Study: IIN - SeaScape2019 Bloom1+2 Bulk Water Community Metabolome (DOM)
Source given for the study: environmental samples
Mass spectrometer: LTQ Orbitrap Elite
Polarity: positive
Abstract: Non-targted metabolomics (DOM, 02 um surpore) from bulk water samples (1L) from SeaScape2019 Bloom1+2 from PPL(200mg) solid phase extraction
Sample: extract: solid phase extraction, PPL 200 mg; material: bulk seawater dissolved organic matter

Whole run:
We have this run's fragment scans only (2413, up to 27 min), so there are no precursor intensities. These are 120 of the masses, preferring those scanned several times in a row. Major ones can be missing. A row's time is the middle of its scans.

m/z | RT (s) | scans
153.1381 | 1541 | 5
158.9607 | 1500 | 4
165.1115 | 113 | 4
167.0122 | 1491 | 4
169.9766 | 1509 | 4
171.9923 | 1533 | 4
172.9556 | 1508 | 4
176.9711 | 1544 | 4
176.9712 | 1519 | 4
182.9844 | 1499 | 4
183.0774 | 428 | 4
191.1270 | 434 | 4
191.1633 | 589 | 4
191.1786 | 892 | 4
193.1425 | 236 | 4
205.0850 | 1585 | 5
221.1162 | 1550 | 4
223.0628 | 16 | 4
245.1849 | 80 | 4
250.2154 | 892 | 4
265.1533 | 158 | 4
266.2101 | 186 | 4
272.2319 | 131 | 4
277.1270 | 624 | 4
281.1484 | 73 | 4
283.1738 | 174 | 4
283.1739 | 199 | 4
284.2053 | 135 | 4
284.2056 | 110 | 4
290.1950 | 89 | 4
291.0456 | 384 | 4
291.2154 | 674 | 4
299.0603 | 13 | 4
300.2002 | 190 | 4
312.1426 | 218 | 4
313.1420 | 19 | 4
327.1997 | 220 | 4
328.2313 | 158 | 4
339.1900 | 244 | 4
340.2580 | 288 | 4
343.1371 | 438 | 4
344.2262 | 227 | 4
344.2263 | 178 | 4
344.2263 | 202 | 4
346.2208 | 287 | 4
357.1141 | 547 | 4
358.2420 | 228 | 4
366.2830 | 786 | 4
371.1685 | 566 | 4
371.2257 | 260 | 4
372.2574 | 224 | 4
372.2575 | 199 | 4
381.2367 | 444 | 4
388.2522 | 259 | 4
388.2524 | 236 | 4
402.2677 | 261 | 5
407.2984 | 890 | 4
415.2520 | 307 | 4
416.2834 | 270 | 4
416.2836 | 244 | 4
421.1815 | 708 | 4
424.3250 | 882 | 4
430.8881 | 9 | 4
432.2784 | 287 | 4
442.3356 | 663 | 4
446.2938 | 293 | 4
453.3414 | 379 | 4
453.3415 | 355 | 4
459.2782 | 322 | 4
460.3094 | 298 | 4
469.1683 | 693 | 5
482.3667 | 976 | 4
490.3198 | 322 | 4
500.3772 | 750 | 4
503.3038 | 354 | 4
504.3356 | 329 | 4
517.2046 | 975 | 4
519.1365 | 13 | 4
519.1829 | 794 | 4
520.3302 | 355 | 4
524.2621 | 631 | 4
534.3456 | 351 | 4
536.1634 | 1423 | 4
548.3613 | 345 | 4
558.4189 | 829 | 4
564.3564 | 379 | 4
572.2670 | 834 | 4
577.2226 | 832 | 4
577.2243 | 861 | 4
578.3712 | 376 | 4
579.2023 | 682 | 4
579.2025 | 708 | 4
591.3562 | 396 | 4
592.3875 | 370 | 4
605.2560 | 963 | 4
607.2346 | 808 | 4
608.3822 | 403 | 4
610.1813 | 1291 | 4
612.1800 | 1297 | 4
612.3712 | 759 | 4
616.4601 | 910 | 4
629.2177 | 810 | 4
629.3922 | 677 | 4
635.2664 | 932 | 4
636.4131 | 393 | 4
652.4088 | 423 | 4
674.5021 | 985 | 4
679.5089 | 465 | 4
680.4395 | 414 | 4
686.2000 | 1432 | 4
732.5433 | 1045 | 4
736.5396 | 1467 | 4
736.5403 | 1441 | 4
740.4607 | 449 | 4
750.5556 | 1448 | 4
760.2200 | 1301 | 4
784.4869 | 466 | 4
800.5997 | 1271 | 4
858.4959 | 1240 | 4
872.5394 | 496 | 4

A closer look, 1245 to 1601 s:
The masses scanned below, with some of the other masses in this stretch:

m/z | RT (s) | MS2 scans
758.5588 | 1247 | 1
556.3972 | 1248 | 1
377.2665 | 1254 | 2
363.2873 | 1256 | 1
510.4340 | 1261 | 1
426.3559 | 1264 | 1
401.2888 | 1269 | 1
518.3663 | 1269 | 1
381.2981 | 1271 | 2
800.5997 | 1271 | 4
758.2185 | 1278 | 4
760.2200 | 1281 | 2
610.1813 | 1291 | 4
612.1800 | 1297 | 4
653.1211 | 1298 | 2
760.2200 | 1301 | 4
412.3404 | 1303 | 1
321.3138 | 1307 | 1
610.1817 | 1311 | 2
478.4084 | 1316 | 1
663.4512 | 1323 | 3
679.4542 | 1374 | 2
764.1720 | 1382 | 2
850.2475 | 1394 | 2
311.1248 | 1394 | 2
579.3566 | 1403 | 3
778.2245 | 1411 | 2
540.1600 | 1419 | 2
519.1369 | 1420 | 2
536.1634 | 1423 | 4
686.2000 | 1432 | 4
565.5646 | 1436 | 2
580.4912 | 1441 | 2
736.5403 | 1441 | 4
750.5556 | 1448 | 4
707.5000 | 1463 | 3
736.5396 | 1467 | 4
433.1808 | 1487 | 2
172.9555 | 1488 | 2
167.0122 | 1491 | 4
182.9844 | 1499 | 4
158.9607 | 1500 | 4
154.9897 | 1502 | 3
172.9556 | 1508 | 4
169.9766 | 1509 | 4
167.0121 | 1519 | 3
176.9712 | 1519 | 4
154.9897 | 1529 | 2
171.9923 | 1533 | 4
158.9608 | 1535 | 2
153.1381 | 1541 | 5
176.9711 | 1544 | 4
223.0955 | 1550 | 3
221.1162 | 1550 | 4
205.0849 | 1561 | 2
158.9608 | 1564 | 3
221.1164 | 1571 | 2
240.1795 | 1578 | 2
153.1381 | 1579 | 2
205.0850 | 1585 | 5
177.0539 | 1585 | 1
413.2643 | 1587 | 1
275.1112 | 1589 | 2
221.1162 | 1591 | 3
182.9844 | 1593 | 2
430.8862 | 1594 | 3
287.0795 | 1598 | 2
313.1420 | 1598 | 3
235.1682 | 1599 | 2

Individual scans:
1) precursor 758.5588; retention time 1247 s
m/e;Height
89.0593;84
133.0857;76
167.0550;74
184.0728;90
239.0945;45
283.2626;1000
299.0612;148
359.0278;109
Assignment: Likely CCCCCCCCCCCCCCCC(=O)OCCOCCOCCOCCOCCOCCOCCOCCOCCOCCOCCO or a close isomer (C38H76O13, [M+NH4]+).
Peak assignments:
  89.0593 = C4H9O2+
  133.0857 = C6H13O3+
  167.0550 = C5H11O6+
  283.2626 = C18H35O2+
  299.0612 = C9H15O11+

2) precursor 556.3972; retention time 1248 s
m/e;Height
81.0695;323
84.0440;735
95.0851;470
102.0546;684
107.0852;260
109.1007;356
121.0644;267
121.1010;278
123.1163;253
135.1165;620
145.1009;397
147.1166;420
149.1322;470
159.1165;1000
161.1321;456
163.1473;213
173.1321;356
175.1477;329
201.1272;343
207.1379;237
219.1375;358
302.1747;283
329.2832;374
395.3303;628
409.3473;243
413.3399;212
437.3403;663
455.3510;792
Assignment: Composition C34H54NO5+; not identified further.
Peak assignments:
  81.0695 = C6H9+
  84.0440 = C4H6NO+
  95.0851 = C7H11+
  102.0546 = C4H8NO2+
  107.0852 = C8H11+
  109.1007 = C8H13+
  121.0644 = C8H9O+
  121.1010 = C9H13+
  123.1163 = C9H15+
  135.1165 = C10H15+
  145.1009 = C11H13+
  147.1166 = C11H15+
  149.1322 = C11H17+
  159.1165 = C12H15+
  161.1321 = C12H17+
  163.1473 = C12H19+
  173.1321 = C13H17+
  175.1477 = C13H19+
  201.1272 = C14H17O+
  207.1379 = C13H19O2+
  219.1375 = C14H19O2+
  302.1747 = C18H24NO3+
  329.2832 = C23H37O+
  395.3303 = C28H43O+
  413.3399 = C28H45O2+
  437.3403 = C30H45O2+
  455.3510 = C30H47O3+

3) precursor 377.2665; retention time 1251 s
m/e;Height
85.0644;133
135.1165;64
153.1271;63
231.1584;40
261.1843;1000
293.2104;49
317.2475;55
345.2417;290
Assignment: Likely formula C23H36O4 ([M+H]+, ion C23H37O4+).
Peak assignments:
  85.0644 = C5H9O+
  135.1165 = C10H15+
  153.1271 = C10H17O+
  231.1584 = C12H23O4+
  261.1843 = C17H25O2+
  293.2104 = C18H29O3+
  317.2475 = C21H33O2+
  345.2417 = C22H33O3+

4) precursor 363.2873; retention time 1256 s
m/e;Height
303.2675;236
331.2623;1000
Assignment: Composition C23H39O3+; not identified further.
Peak assignments:
  303.2675 = C21H35O+
  331.2623 = C22H35O2+

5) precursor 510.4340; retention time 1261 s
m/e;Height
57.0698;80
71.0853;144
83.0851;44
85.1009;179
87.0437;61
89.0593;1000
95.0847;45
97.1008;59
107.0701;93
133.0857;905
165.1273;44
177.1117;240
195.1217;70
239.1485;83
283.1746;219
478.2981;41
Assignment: Likely formula C27H56O7 ([M+NH4]+, ion C27H60NO7+). Likely class: Organooxygen compounds.
Structure candidates for C27H56O7 [M+NH4]+, most likely first:
  CCCCCCCCCCCCCCCOCCOCCOCCOCCOCCOCCO, p=0.50
  none of these, p=0.50
Peak assignments:
  57.0698 = C4H9+
  71.0853 = C5H11+
  83.0851 = C6H11+
  85.1009 = C6H13+
  87.0437 = C4H7O2+
  95.0847 = C7H11+
  97.1008 = C7H13+
  107.0701 = C4H11O3+
  165.1273 = C11H17O+
  195.1217 = C8H19O5+
  239.1485 = C10H23O6+
  283.1746 = C12H27O7+

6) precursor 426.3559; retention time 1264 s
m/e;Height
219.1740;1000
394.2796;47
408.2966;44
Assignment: Composition C25H48NO4+; not identified further.
Peak assignments:
  219.1740 = C15H23O+

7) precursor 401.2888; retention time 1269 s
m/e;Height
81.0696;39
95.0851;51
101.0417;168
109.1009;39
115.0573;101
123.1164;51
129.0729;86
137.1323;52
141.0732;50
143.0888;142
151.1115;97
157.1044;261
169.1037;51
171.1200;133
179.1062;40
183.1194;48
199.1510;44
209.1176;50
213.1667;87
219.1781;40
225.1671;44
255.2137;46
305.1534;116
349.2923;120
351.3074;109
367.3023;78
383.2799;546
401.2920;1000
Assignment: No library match. Candidate ion formulas, none certain: C23H45OS2+, score 0.47. Precursor loses H2O to 383.2799, H2S to 367.3023. Low-mass fragments fit 151.1115 C10H15O+, 137.1323 C10H17+, 123.1164 C9H15+, 109.1009 C8H13+, 95.0851 C7H11+, 81.0696 C6H9+.

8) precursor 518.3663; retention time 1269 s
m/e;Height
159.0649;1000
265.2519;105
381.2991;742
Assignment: Composition C27H52NO8+; not identified further.
Peak assignments:
  159.0649 = C7H11O4+
  265.2519 = C18H33O+
  381.2991 = C23H41O4+

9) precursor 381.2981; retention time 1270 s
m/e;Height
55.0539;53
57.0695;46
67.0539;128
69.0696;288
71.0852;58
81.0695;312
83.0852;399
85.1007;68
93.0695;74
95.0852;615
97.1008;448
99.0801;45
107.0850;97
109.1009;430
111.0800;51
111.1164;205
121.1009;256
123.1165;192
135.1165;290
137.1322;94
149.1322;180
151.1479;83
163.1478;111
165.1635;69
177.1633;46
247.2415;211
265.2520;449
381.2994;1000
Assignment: Composition C23H41O4+; not identified further. Likely class: Glycerolipids.
Peak assignments:
  55.0539 = C4H7+
  57.0695 = C4H9+
  67.0539 = C5H7+
  69.0696 = C5H9+
  71.0852 = C5H11+
  81.0695 = C6H9+
  83.0852 = C6H11+
  85.1007 = C6H13+
  93.0695 = C7H9+
  95.0852 = C7H11+
  97.1008 = C7H13+
  99.0801 = C6H11O+
  107.0850 = C8H11+
  109.1009 = C8H13+
  111.0800 = C7H11O+
  111.1164 = C8H15+
  121.1009 = C9H13+
  123.1165 = C9H15+
  135.1165 = C10H15+
  137.1322 = C10H17+
  149.1322 = C11H17+
  151.1479 = C11H19+
  163.1478 = C12H19+
  165.1635 = C12H21+
  177.1633 = C13H21+
  247.2415 = C18H31+
  265.2520 = C18H33O+
  381.2994 = C23H41O4+ (precursor)

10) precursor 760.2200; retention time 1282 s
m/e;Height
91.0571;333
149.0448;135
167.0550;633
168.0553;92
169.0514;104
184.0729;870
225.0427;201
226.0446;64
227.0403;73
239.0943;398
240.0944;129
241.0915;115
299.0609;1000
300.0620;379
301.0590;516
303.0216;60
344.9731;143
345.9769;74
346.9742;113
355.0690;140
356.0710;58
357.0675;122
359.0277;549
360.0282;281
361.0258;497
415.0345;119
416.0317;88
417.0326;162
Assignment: Likely siloxane background ion.

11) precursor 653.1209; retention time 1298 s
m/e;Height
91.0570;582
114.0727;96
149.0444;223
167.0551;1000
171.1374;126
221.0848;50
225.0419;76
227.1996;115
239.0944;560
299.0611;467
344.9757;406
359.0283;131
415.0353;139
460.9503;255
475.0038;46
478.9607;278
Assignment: Likely siloxane background ion.

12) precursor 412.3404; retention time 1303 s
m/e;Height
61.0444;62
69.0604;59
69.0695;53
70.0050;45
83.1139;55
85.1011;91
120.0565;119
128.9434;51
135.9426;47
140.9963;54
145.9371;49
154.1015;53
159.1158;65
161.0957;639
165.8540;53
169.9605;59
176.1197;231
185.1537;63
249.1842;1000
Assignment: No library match. Candidate ion formulas, none certain: C24H46NO4+, score 0.61. Top candidate: [M+H]+ of C24H45NO4. Assuming C24H46NO4+: assigned product ions: 185.1537 C11H21O2+, 161.0957 C11H13O+, 159.1158 C12H15+, 85.1011 C6H13+, 69.0695 C5H9+.

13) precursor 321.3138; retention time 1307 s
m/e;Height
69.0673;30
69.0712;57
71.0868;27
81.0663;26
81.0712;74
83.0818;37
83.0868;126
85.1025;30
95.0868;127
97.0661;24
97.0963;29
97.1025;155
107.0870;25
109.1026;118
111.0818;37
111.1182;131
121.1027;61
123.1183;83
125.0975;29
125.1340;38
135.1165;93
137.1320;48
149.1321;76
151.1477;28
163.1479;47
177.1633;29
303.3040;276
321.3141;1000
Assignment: Composition C22H41O+; not identified further. This ion alone may not settle the call.

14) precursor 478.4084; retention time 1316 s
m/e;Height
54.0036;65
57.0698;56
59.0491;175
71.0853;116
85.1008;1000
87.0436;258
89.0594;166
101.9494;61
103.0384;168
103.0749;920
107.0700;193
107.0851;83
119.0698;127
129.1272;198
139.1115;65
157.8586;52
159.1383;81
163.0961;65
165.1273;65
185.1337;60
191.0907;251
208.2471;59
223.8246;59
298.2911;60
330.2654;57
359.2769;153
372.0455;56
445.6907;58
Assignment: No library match. Candidate ion formulas, none certain: C26H56NO6+, score 0.80. Top candidate: [M+NH4]+ of C26H52O6. Assuming C26H56NO6+: fragments: 191.0907 C8H15O5+, 165.1273 C11H17O+, 163.0961 C7H15O4+, 159.1383 C9H19O2+, 139.1115 C9H15O+, 129.1272 C8H17O+, 119.0698 C5H11O3+, 107.0851 C8H11+, 107.0700 C4H11O3+, 103.0749 C5H11O2+, 103.0384 C4H7O3+, 87.0436 C4H7O2+, 85.1008 C6H13+, 71.0853 C5H11+, 59.0491 C3H7O+, 57.0698 C4H9+.

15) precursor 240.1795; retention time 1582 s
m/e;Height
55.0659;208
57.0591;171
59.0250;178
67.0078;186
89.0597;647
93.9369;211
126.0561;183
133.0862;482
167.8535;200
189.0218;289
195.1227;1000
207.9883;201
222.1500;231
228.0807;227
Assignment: Composition C10H26NO5+; not identified further. A better scan would help confirm this.

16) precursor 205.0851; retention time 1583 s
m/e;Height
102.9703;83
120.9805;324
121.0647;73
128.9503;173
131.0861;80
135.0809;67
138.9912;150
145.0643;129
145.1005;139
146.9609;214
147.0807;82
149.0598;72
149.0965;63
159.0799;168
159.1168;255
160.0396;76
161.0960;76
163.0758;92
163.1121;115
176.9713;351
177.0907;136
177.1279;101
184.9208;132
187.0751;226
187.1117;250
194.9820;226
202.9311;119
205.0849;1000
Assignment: Best ion formula, uncertain: C12H13O3+. A better scan would help confirm this.

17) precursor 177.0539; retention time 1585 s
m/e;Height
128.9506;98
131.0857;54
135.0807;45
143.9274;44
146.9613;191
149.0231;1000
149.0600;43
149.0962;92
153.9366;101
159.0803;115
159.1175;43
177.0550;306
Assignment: Best ion formula, uncertain: C10H9O3+.
Structure candidates for C10H10O4 [M+H-H2O]+, most likely first:
  Monoethyl phthalate, CCOC(=O)c1ccccc1C(=O)O, p=0.17
  none of these, p=0.83
Peak assignments:
  149.0231 = C8H5O3+
  149.0600 = C9H9O2+
  177.0550 = C10H9O3+ (precursor)

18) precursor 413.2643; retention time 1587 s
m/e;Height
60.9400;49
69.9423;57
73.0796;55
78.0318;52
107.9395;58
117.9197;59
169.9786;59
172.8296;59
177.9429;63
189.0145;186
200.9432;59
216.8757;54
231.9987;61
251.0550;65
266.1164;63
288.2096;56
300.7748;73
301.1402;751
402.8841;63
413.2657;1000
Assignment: Tentatively Diisooctyl phthalate, CC(C)CCCCCOC(=O)c1ccccc1C(=O)OCCCCCC(C)C or a related isomer (C24H38O4, [M+Na]+). Likely class: Benzene and substituted derivatives.
Peak assignments:
  189.0145 = C8H6NaO4+
  301.1402 = C16H22NaO4+
  413.2657 = C24H38NaO4+ (precursor)

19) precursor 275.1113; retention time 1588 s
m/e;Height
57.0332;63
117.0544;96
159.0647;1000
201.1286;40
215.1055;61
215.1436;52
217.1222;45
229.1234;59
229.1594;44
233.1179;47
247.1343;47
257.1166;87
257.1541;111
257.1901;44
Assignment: Best ion formula, uncertain: C12H19O7+.
Structure candidates for C12H18O7 [M+H]+, most likely first:
  2,3-diacetyloxypropyl 4-oxopentanoate, CC(=O)CCC(=O)OCC(COC(C)=O)OC(C)=O, p=0.09
  CC(=O)CCC(=O)OC(COC(C)=O)COC(C)=O (in silico), p=0.08
  none of these, p=0.83
Peak assignments:
  57.0332 = C3H5O+
  117.0544 = C5H9O3+
  159.0647 = C7H11O4+

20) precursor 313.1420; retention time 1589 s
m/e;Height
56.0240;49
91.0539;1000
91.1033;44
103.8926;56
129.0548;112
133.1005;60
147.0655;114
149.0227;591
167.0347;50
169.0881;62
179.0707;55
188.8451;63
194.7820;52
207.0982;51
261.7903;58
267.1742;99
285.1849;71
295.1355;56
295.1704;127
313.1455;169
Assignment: Tentatively Benzyl butyl phthalate, CCCCOC(=O)c1ccccc1C(=O)OCc1ccccc1 or a related isomer (C19H20O4, [M+H]+). Likely class: Benzene and substituted derivatives. A better scan would help confirm this.
Peak assignments:
  91.0539 = C7H7+
  129.0548 = C6H9O3+
  133.1005 = C10H13+
  147.0655 = C6H11O4+
  149.0227 = C8H5O3+
  179.0707 = C10H11O3+
  313.1455 = C19H21O4+ (precursor)

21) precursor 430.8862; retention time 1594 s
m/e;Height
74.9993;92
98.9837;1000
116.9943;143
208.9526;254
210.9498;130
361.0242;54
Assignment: Likely inorganic or metal-containing ion.

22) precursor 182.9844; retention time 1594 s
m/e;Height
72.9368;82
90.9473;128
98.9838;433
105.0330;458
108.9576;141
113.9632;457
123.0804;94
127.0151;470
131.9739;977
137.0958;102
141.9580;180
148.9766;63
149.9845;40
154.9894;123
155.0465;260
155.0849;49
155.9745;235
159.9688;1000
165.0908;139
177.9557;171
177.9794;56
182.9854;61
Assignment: Likely inorganic or metal-containing ion.

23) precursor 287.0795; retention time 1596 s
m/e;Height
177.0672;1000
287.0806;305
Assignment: [M+H]+ of C9H20O6P2, probably CCC1(COP(C)(=O)OC)COP(C)(=O)OC1. Likely class: Organooxygen compounds. A better scan would help confirm this.
Structure candidates for C9H20O6P2 [M+H]+, most likely first:
  CCC1(COP(C)(=O)OC)COP(C)(=O)OC1, p=0.73
  none of these, p=0.27
Peak assignments:
  177.0672 = C7H14O3P+ from *CC1(CC)COP(C)(=O)OC1
  287.0806 = C9H21O6P2+ (precursor)

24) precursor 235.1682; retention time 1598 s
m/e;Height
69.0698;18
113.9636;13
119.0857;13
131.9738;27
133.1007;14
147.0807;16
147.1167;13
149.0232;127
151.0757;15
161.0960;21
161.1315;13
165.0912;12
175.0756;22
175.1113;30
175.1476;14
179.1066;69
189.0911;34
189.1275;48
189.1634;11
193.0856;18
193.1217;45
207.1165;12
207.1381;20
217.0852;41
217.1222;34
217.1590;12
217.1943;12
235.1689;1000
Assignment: Composition C15H23O2+; not identified further.
Peak assignments:
  69.0698 = C5H9+
  119.0857 = C9H11+
  133.1007 = C10H13+
  147.0807 = C10H11O+
  147.1167 = C11H15+
  151.0757 = C9H11O2+
  161.0960 = C11H13O+
  161.1315 = C12H17+
  165.0912 = C10H13O2+
  175.1113 = C12H15O+
  175.1476 = C13H19+
  179.1066 = C11H15O2+
  189.1275 = C13H17O+
  189.1634 = C14H21+
  193.1217 = C12H17O2+
  207.1381 = C13H19O2+
  217.1590 = C15H21O+
  235.1689 = C15H23O2+ (precursor)

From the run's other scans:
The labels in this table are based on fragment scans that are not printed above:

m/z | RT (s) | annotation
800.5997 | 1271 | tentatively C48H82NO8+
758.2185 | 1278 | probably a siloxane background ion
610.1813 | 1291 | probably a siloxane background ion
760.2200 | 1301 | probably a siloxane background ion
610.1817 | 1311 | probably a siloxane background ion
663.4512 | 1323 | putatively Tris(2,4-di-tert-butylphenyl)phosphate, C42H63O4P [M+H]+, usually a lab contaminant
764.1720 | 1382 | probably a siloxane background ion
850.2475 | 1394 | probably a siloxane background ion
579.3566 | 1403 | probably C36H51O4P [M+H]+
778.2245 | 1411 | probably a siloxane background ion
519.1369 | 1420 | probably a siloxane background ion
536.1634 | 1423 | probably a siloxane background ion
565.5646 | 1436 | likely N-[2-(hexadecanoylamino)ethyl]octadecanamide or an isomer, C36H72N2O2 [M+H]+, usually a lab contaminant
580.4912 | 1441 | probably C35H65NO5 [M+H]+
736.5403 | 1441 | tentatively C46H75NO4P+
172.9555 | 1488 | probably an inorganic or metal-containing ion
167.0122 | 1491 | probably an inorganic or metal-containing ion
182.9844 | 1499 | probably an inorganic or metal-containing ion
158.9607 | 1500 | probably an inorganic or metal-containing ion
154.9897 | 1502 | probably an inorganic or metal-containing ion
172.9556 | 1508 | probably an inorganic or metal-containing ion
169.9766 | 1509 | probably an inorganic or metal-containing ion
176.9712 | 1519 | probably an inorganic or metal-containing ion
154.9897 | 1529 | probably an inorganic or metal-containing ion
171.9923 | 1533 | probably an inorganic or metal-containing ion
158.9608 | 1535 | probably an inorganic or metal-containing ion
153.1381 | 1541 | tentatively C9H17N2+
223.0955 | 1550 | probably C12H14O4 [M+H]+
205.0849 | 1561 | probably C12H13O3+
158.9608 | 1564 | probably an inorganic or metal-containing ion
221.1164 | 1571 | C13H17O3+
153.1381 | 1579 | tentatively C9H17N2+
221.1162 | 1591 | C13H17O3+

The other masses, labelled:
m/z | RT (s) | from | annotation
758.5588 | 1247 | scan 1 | likely CCCCCCCCCCCCCCCC(=O)OCCOCCOCCOCCOCCOCCOCCOCCOCCOCCOCCO or an isomer, C38H76O13 [M+NH4]+, usually a lab contaminant
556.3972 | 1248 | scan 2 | C34H54NO5+
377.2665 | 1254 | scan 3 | probably C23H36O4 [M+H]+
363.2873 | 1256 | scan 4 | C23H39O3+
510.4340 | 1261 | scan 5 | probably C27H56O7 [M+NH4]+
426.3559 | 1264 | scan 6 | C25H48NO4+
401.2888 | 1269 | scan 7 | not assigned
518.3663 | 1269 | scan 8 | C27H52NO8+
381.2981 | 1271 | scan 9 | C23H41O4+
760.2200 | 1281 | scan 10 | probably a siloxane background ion
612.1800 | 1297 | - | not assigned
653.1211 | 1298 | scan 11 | probably a siloxane background ion
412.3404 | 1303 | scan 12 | not assigned
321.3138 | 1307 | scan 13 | probably C22H41O+
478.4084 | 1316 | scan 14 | not assigned
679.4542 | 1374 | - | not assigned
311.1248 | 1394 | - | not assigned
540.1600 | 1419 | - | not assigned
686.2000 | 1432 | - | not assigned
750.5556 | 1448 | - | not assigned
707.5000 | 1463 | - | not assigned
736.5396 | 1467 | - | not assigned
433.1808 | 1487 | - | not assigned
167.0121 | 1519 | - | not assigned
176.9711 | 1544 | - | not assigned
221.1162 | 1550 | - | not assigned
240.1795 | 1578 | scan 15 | probably C10H26NO5+
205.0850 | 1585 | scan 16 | tentatively C12H13O3+
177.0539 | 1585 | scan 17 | tentatively C10H9O3+
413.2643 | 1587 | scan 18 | tentatively Diisooctyl phthalate or an isomer, C24H38O4 [M+Na]+, usually a lab contaminant
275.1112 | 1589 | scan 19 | tentatively C12H19O7+
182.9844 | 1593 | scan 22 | probably an inorganic or metal-containing ion
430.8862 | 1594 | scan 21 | probably an inorganic or metal-containing ion
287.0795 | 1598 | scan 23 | likely CCC1(COP(C)(=O)OC)COP(C)(=O)OC1, C9H20O6P2 [M+H]+, usually a lab contaminant
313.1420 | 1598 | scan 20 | tentatively Benzyl butyl phthalate or an isomer, C19H20O4 [M+H]+, usually a lab contaminant
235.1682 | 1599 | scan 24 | C15H23O2+